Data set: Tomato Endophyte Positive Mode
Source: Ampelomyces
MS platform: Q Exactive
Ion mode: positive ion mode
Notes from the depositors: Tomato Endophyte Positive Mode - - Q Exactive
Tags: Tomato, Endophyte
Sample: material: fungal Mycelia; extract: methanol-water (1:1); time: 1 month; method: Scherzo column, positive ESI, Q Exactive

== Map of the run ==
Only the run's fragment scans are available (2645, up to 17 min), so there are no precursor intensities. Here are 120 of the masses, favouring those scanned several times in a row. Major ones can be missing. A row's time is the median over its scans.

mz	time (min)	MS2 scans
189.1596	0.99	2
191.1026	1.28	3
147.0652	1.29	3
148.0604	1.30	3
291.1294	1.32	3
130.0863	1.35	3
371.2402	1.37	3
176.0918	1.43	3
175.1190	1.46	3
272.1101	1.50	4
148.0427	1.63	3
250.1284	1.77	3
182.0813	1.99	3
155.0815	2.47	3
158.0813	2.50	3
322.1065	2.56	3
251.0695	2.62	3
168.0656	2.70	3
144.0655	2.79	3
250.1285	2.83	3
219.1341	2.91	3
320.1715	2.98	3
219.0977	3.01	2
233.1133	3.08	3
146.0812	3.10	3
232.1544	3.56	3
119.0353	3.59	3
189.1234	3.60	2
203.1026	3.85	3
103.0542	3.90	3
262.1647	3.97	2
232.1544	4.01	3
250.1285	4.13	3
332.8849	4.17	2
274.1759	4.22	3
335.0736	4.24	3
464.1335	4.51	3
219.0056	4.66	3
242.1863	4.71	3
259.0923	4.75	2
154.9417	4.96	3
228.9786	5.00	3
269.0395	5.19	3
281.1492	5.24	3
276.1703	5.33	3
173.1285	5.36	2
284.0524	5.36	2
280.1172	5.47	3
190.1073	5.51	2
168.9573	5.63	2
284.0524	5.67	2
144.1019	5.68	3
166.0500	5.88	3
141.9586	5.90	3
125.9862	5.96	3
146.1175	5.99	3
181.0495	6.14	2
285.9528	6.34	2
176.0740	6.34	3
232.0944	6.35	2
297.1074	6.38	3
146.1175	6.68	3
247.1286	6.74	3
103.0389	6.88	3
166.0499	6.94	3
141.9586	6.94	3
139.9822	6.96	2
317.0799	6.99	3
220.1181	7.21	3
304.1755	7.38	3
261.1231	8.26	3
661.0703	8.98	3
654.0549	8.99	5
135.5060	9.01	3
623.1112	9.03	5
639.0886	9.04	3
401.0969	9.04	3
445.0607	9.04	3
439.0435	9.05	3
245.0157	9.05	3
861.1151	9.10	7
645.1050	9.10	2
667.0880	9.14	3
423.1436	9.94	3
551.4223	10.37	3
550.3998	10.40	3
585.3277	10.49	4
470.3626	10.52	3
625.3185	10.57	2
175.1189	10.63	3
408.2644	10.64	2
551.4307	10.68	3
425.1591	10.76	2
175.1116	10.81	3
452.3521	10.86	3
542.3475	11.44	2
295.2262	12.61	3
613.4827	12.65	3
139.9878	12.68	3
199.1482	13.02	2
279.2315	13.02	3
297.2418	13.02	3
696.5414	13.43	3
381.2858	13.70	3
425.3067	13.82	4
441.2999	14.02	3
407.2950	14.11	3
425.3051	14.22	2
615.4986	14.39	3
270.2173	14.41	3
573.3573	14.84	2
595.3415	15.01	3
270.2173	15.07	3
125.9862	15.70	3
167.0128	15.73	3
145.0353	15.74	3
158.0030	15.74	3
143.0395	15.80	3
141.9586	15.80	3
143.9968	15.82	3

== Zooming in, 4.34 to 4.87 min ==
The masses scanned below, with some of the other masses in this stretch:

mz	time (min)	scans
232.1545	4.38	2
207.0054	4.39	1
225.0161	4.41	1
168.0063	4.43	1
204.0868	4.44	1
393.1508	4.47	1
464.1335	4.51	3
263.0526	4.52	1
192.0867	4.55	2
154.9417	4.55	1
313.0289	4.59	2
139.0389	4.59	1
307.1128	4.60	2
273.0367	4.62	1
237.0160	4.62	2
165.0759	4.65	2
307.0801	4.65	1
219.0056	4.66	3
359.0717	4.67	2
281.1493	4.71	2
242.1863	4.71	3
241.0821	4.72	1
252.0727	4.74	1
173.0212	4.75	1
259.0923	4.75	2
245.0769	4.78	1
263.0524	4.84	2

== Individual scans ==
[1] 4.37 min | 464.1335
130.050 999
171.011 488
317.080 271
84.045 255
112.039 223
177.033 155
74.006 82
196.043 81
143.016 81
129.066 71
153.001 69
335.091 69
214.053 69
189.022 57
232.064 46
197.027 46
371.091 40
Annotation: C17H26N3O10S+; most likely C17H25N3O10S as [M+H]+. No structure assigned. (p = 0.98).
Peak assignments:
- 74.006: C2H4NS+
- 84.045: C4H6NO+
- 112.039: C5H6NO2+
- 129.066: C5H9N2O2+
- 130.050: C5H8NO3+
- 143.016: C6H7O2S+
- 153.001: C7H5O2S+
- 171.011: C7H7O3S+
- 189.022: C7H9O4S+
- 196.043: C9H10NO2S+
- 197.027: C9H9O3S+
- 214.053: C9H12NO3S+
- 232.064: C9H14NO4S+
- 317.080: C12H17N2O6S+
- 335.091: C12H19N2O7S+
- 371.091: C15H19N2O7S+

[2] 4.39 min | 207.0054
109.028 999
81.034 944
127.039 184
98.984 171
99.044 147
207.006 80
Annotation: The ion is C6H8O6P+. (p = 1.00).
Peak assignments:
- 81.034: C5H5O+
- 98.984: H4O4P+
- 99.044: C5H7O2+
- 109.028: C6H5O2+
- 127.039: C6H7O3+
- 207.006: precursor

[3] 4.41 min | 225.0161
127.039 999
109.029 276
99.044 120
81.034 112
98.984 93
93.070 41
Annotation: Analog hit: Glucosamine 6-phosphate | NC1C(O)OC(COP(=O)(O)O)C(O)C1O | [M+H-2H2O]+ | delta +0.9840 | +O -HN. Ion formula C6H10O7P+. The scaffold is a hypothesis.
Peak assignments:
- 81.034: C5H5O+
- 99.044: C5H7O2+
- 109.029: C6H5O2+
- 127.039: C6H7O3+

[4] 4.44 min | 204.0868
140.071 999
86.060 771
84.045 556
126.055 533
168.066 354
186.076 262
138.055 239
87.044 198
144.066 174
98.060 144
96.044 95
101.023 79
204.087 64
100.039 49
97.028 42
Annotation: The ion is C8H14NO5+. (p = 1.00).
Peak assignments:
- 84.045: C4H6NO+
- 86.060: C4H8NO+
- 87.044: C4H7O2+
- 96.044: C5H6NO+
- 97.028: C5H5O2+
- 98.060: C5H8NO+
- 100.039: C4H6NO2+
- 101.023: C4H5O3+
- 126.055: C6H8NO2+
- 138.055: C7H8NO2+
- 140.071: C7H10NO2+
- 144.066: C6H10NO3+
- 168.066: C8H10NO3+
- 186.076: C8H12NO4+
- 204.087: precursor

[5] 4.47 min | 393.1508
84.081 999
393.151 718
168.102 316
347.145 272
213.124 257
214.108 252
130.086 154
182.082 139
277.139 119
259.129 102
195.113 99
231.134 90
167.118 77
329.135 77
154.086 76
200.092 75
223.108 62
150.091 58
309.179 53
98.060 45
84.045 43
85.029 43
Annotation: C15H25N2O10+; most likely C15H24N2O10 as [M+H]+. No structure assigned. (p = 1.00).
Peak assignments:
- 84.045: C4H6NO+
- 84.081: C5H10N+
- 85.029: C4H5O2+
- 98.060: C5H8NO+
- 130.086: C6H12NO2+
- 150.091: C9H12NO+
- 154.086: C8H12NO2+
- 167.118: C9H15N2O+
- 168.102: C9H14NO2+
- 182.082: C9H12NO3+
- 195.113: C10H15N2O2+
- 200.092: C9H14NO4+
- 213.124: C10H17N2O3+
- 214.108: C10H16NO4+
- 223.108: C11H15N2O3+
- 231.134: C10H19N2O4+
- 259.129: C11H19N2O5+
- 277.139: C11H21N2O6+
- 329.135: C14H21N2O7+
- 347.145: C14H23N2O8+
- 393.151: precursor
Possible structures for C15H24N2O10 [M+H]+ (probability):
- 0.09 O=C(O)CCC(NCCCCC(NC(CC(=O)O)C(=O)O)C(=O)O)C(=O)O (in silico)
- 0.06 O=C(O)CCC(NC(CCCCNC(CC(=O)O)C(=O)O)C(=O)O)C(=O)O (in silico)
- 0.85 none of these

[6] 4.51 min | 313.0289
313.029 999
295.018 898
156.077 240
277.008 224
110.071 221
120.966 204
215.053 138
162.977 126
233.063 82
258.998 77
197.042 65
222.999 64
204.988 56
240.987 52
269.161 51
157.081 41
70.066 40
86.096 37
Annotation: C7H15NaO10P+; most likely C7H15O10P as [M+Na]+. No structure assigned. (p = 0.94).
Peak assignments:
- 162.977: C2H5NaO5P+
- 204.988: C4H7NaO6P+
- 215.053: C7H12NaO6+
- 233.063: C7H14NaO7+
- 295.018: C7H13NaO9P+
- 313.029: precursor
Possible structures for C7H15O10P [M+Na]+ (probability):
- 0.35 Sedoheptulose 7-phosphate, O=C(CO)C(O)C(O)C(O)C(O)COP(=O)(O)O
- 0.10 O=P(O)(O)OCC1OC(O)(CO)C(O)C(O)C1O
- 0.04 O=P(O)(O)OC1C(O)OC(C(O)CO)C(O)C1O
- 0.51 none of these

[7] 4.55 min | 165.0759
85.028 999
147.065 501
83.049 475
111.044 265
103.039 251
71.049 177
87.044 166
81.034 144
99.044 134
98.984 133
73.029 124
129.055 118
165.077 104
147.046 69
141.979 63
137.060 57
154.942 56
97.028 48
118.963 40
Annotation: The ion is C6H13O5+. (p = 1.00).
Peak assignments:
- 71.049: C4H7O+
- 73.029: C3H5O2+
- 81.034: C5H5O+
- 83.049: C5H7O+
- 85.028: C4H5O2+
- 87.044: C4H7O2+
- 97.028: C5H5O2+
- 99.044: C5H7O2+
- 103.039: C4H7O3+
- 111.044: C6H7O2+
- 129.055: C6H9O3+
- 147.065: C6H11O4+
- 165.077: precursor

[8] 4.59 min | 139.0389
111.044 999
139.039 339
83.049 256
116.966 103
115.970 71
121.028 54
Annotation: The ion is C7H7O3+. (p = 1.00).
Peak assignments:
- 83.049: C5H7O+
- 111.044: C6H7O2+
- 121.028: C7H5O2+
- 139.039: precursor

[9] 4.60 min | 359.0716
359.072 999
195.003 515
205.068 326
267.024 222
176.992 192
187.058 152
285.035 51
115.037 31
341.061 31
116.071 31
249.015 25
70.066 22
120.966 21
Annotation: C9H21NaO11P+; most likely C9H21O11P as [M+Na]+. No structure assigned. (p = 0.95).
Peak assignments:
- 115.037: C3H8NaO3+
- 176.992: C3H7NaO5P+
- 187.058: C6H12NaO5+
- 195.003: C3H9NaO6P+
- 205.068: C6H14NaO6+
- 267.024: C6H13NaO8P+
- 285.035: C6H15NaO9P+
- 341.061: C9H19NaO10P+
- 359.072: precursor
Possible structures for C9H21O11P [M+Na]+ (probability):
- 0.19 O=P(O)(OCC(O)CO)OCC(O)C(O)C(O)C(O)CO (in silico)
- 0.81 none of these

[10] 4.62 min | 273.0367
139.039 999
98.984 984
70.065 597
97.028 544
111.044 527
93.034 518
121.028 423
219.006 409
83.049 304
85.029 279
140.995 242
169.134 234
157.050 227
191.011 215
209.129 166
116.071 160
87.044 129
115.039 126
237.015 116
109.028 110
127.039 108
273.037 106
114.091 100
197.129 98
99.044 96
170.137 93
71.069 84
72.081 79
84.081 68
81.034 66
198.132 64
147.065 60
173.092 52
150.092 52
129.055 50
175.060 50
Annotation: Precursor loses 2 H2O to 237.015, 3 H2O to 219.006, C5H8O4 to 140.995. Low-mass fragments fit 147.065 C6H11O4+, 139.039 C7H7O3+, 127.039 C6H7O3+, 115.039 C5H7O3+, 111.044 C6H7O2+, 109.028 C6H5O2+, 99.044 C5H7O2+, 97.028 C5H5O2+, 93.034 C6H5O+, 87.044 C4H7O2+, 85.029 C4H5O2+, 83.049 C5H7O+, 81.034 C5H5O+, 72.081 C4H10N+, 70.065 C4H8N+. Possible markers: 70.065 (proline immonium).

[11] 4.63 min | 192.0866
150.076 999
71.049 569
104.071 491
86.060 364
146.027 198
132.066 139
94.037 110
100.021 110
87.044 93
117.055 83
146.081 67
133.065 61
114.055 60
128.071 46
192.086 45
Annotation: C7H14NO5+; most likely C7H13NO5 as [M+H]+. No structure assigned. (p = 0.99).
Peak assignments:
- 71.049: C4H7O+
- 86.060: C4H8NO+
- 87.044: C4H7O2+
- 104.071: C4H10NO2+
- 114.055: C5H8NO2+
- 117.055: C5H9O3+
- 128.071: C6H10NO2+
- 132.066: C5H10NO3+
- 146.081: C6H12NO3+
- 150.076: C5H12NO4+
- 192.086: precursor
Possible structures for C7H13NO5 [M+H]+ (probability):
- 0.12 CC(=O)N(O)CCCC(O)C(=O)O (in silico)
- 0.88 none of these

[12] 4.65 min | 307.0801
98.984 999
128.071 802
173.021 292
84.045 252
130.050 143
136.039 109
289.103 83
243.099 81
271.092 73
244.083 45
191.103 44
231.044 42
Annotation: Formula candidates: C9H16N4O6P+, score 0.15. Low-mass fragments fit 130.050 C5H8NO3+, 128.071 C6H10NO2+, 84.045 C4H6NO+. Possible markers: 84.045 (glutamate or glutamine fragment).

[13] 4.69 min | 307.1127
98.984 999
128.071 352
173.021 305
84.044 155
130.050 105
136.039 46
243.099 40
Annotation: Tentative composition C11H19N2O8+. A better scan would help confirm this. Much of the strong signal is not assigned to this ion.

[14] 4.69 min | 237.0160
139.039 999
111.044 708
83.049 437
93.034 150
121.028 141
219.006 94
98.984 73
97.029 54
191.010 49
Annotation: C7H10O7P+; most likely C7H9O7P as [M+H]+. No structure assigned. (p = 0.77).
Peak assignments:
- 83.049: C5H7O+
- 93.034: C6H5O+
- 97.029: C5H5O2+
- 98.984: H4O4P+
- 111.044: C6H7O2+
- 121.028: C7H5O2+
- 139.039: C7H7O3+
- 191.010: C6H8O5P+
- 219.006: C7H8O6P+

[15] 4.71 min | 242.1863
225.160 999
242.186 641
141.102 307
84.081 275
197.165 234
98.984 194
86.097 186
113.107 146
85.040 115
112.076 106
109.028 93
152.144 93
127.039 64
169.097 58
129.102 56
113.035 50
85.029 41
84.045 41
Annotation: C12H24N3O2+; most likely C12H23N3O2 as [M+H]+. No structure assigned. (p = 0.72).
Peak assignments:
- 84.045: C4H6NO+
- 84.081: C5H10N+
- 85.029: C4H5O2+
- 85.040: C3H5N2O+
- 86.097: C5H12N+
- 109.028: C6H5O2+
- 112.076: C6H10NO+
- 113.035: C4H5N2O2+
- 113.107: C6H13N2+
- 129.102: C6H13N2O+
- 141.102: C7H13N2O+
- 152.144: C10H18N+
- 169.097: C8H13N2O2+
- 197.165: C11H21N2O+
- 225.160: C12H21N2O2+
- 242.186: precursor
Possible structures for C12H23N3O2 [M+H]+ (probability):
- 0.40 3-(4-aminobutyl)-6-(2-methylpropyl)piperazine-2,5-dione, CC(C)CC1NC(=O)C(CCCCN)NC1=O
- 0.10 3-(4-aminobutyl)-6-[(2S)-butan-2-yl]piperazine-2,5-dione, CCC(C)C1NC(=O)C(CCCCN)NC1=O (in silico)
- 0.50 none of these

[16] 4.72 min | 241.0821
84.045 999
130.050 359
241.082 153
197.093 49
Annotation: The ion is C10H13N2O5+. (p = 0.99).
Peak assignments:
- 84.045: C4H6NO+
- 130.050: C5H8NO3+
- 197.093: C9H13N2O3+
- 241.082: precursor
Possible structures for C10H14N2O6 [M+H-H2O]+ (probability):
- 0.21 PyroGlu-Glu, O=C(O)CCC(NC(=O)C1CCC(=O)N1)C(=O)O
- 0.04 O=C(O)CCC1N=C(O)C(CCC(=O)O)N=C1O
- 0.03 NC(CCC(=O)O)C(=O)N1C(=O)CCC1C(=O)O (in silico)
- 0.72 none of these

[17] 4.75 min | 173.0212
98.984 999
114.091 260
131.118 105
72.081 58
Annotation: C3H10O6P+; most likely C3H9O6P as [M+H]+. No structure assigned. (p = 0.99).
Peak assignments:
- 98.984: H4O4P+
Possible structures for C3H9O6P [M+H]+ (probability):
- 0.18 Glycerol 3-phosphate, O=P(O)(O)OCC(O)CO
- 0.13 Glycerol 2-phosphate, O=P(O)(O)OC(CO)CO
- 0.04 1,1-dihydroxypropan-2-yl dihydrogen phosphate, CC(OP(=O)(O)O)C(O)O
- 0.04 1,2-dihydroxypropyl dihydrogen phosphate, CC(O)C(O)OP(=O)(O)O
- 0.61 none of these

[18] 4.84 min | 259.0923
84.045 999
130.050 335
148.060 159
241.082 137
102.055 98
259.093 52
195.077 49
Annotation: Tentatively Glu-glu, NC(CCC(=O)O)C(=O)NC(CCC(=O)O)C(=O)O or a related isomer (C10H16N2O7, [M+H-H2O]+). (p = 0.52). Likely class: Carboxylic acids and derivatives.
Peak assignments:
- 84.045: C4H6NO+
- 102.055: C4H8NO2+
- 130.050: C5H8NO3+
- 148.060: C5H10NO4+
- 195.077: C9H11N2O3+
- 241.082: C10H13N2O5+
- 259.093: precursor
Possible structures (probability):
- 0.36 Glu-glu, NC(CCC(=O)O)C(=O)NC(CCC(=O)O)C(=O)O as [M+H-H2O]+
- 0.17 PyroGlu-Glu, O=C(O)CCC(NC(=O)C1CCC(=O)N1)C(=O)O as [M+H]+
- 0.08 .gamma.-Glutamyl-L-glutamic Acid, NC(CCC(=O)NC(CCC(=O)O)C(=O)O)C(=O)O as [M+H-H2O]+
- 0.39 none of these

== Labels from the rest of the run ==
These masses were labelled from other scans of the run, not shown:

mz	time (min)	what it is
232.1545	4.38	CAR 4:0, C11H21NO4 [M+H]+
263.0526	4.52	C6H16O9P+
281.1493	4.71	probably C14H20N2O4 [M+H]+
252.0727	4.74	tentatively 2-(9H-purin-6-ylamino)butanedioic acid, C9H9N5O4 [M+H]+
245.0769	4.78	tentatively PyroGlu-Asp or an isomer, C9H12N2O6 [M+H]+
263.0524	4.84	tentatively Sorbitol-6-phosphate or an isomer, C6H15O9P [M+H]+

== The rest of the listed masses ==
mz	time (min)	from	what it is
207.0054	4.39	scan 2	C6H8O6P+
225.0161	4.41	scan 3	C6H10O7P+
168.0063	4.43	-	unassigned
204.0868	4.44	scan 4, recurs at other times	C8H14NO5+ (perhaps background, or a peak's tail)
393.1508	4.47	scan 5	probably C15H24N2O10 [M+H]+
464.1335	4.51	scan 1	probably C17H25N3O10S [M+H]+
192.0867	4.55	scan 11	probably C7H13NO5 [M+H]+
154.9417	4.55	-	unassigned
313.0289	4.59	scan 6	probably C7H15O10P [M+Na]+
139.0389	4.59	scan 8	C7H7O3+
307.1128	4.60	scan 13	tentatively C11H19N2O8+ (the spectrum may be mixed)
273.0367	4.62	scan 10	unassigned
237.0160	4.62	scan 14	probably C7H9O7P [M+H]+
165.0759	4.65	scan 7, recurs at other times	C6H13O5+ (perhaps background, or a peak's tail)
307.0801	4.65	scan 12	unassigned
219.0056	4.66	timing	probably [M+H-H2O]+ of the molecule that gives 237.0160 (C7H9O7P)
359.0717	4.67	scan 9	probably C9H21O11P [M+Na]+
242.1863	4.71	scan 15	probably C12H23N3O2 [M+H]+
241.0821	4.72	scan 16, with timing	probably [M+H-2H2O]+ of the molecule that gives 259.0923 (tentatively Glu-glu or an isomer)
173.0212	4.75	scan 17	probably C3H9O6P [M+H]+
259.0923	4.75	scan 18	tentatively Glu-glu or an isomer, C10H16N2O7 [M+H-H2O]+

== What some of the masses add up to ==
- At 4.62 min, 2 masses probably come from one molecule, C7H9O7P: 237.0160 [M+H]+ and 219.0056 [M+H-H2O]+.
- At 4.75 min, 2 masses probably come from one molecule, tentatively Glu-glu or an isomer (C10H16N2O7): 259.0923 [M+H-H2O]+ and 241.0821 [M+H-2H2O]+.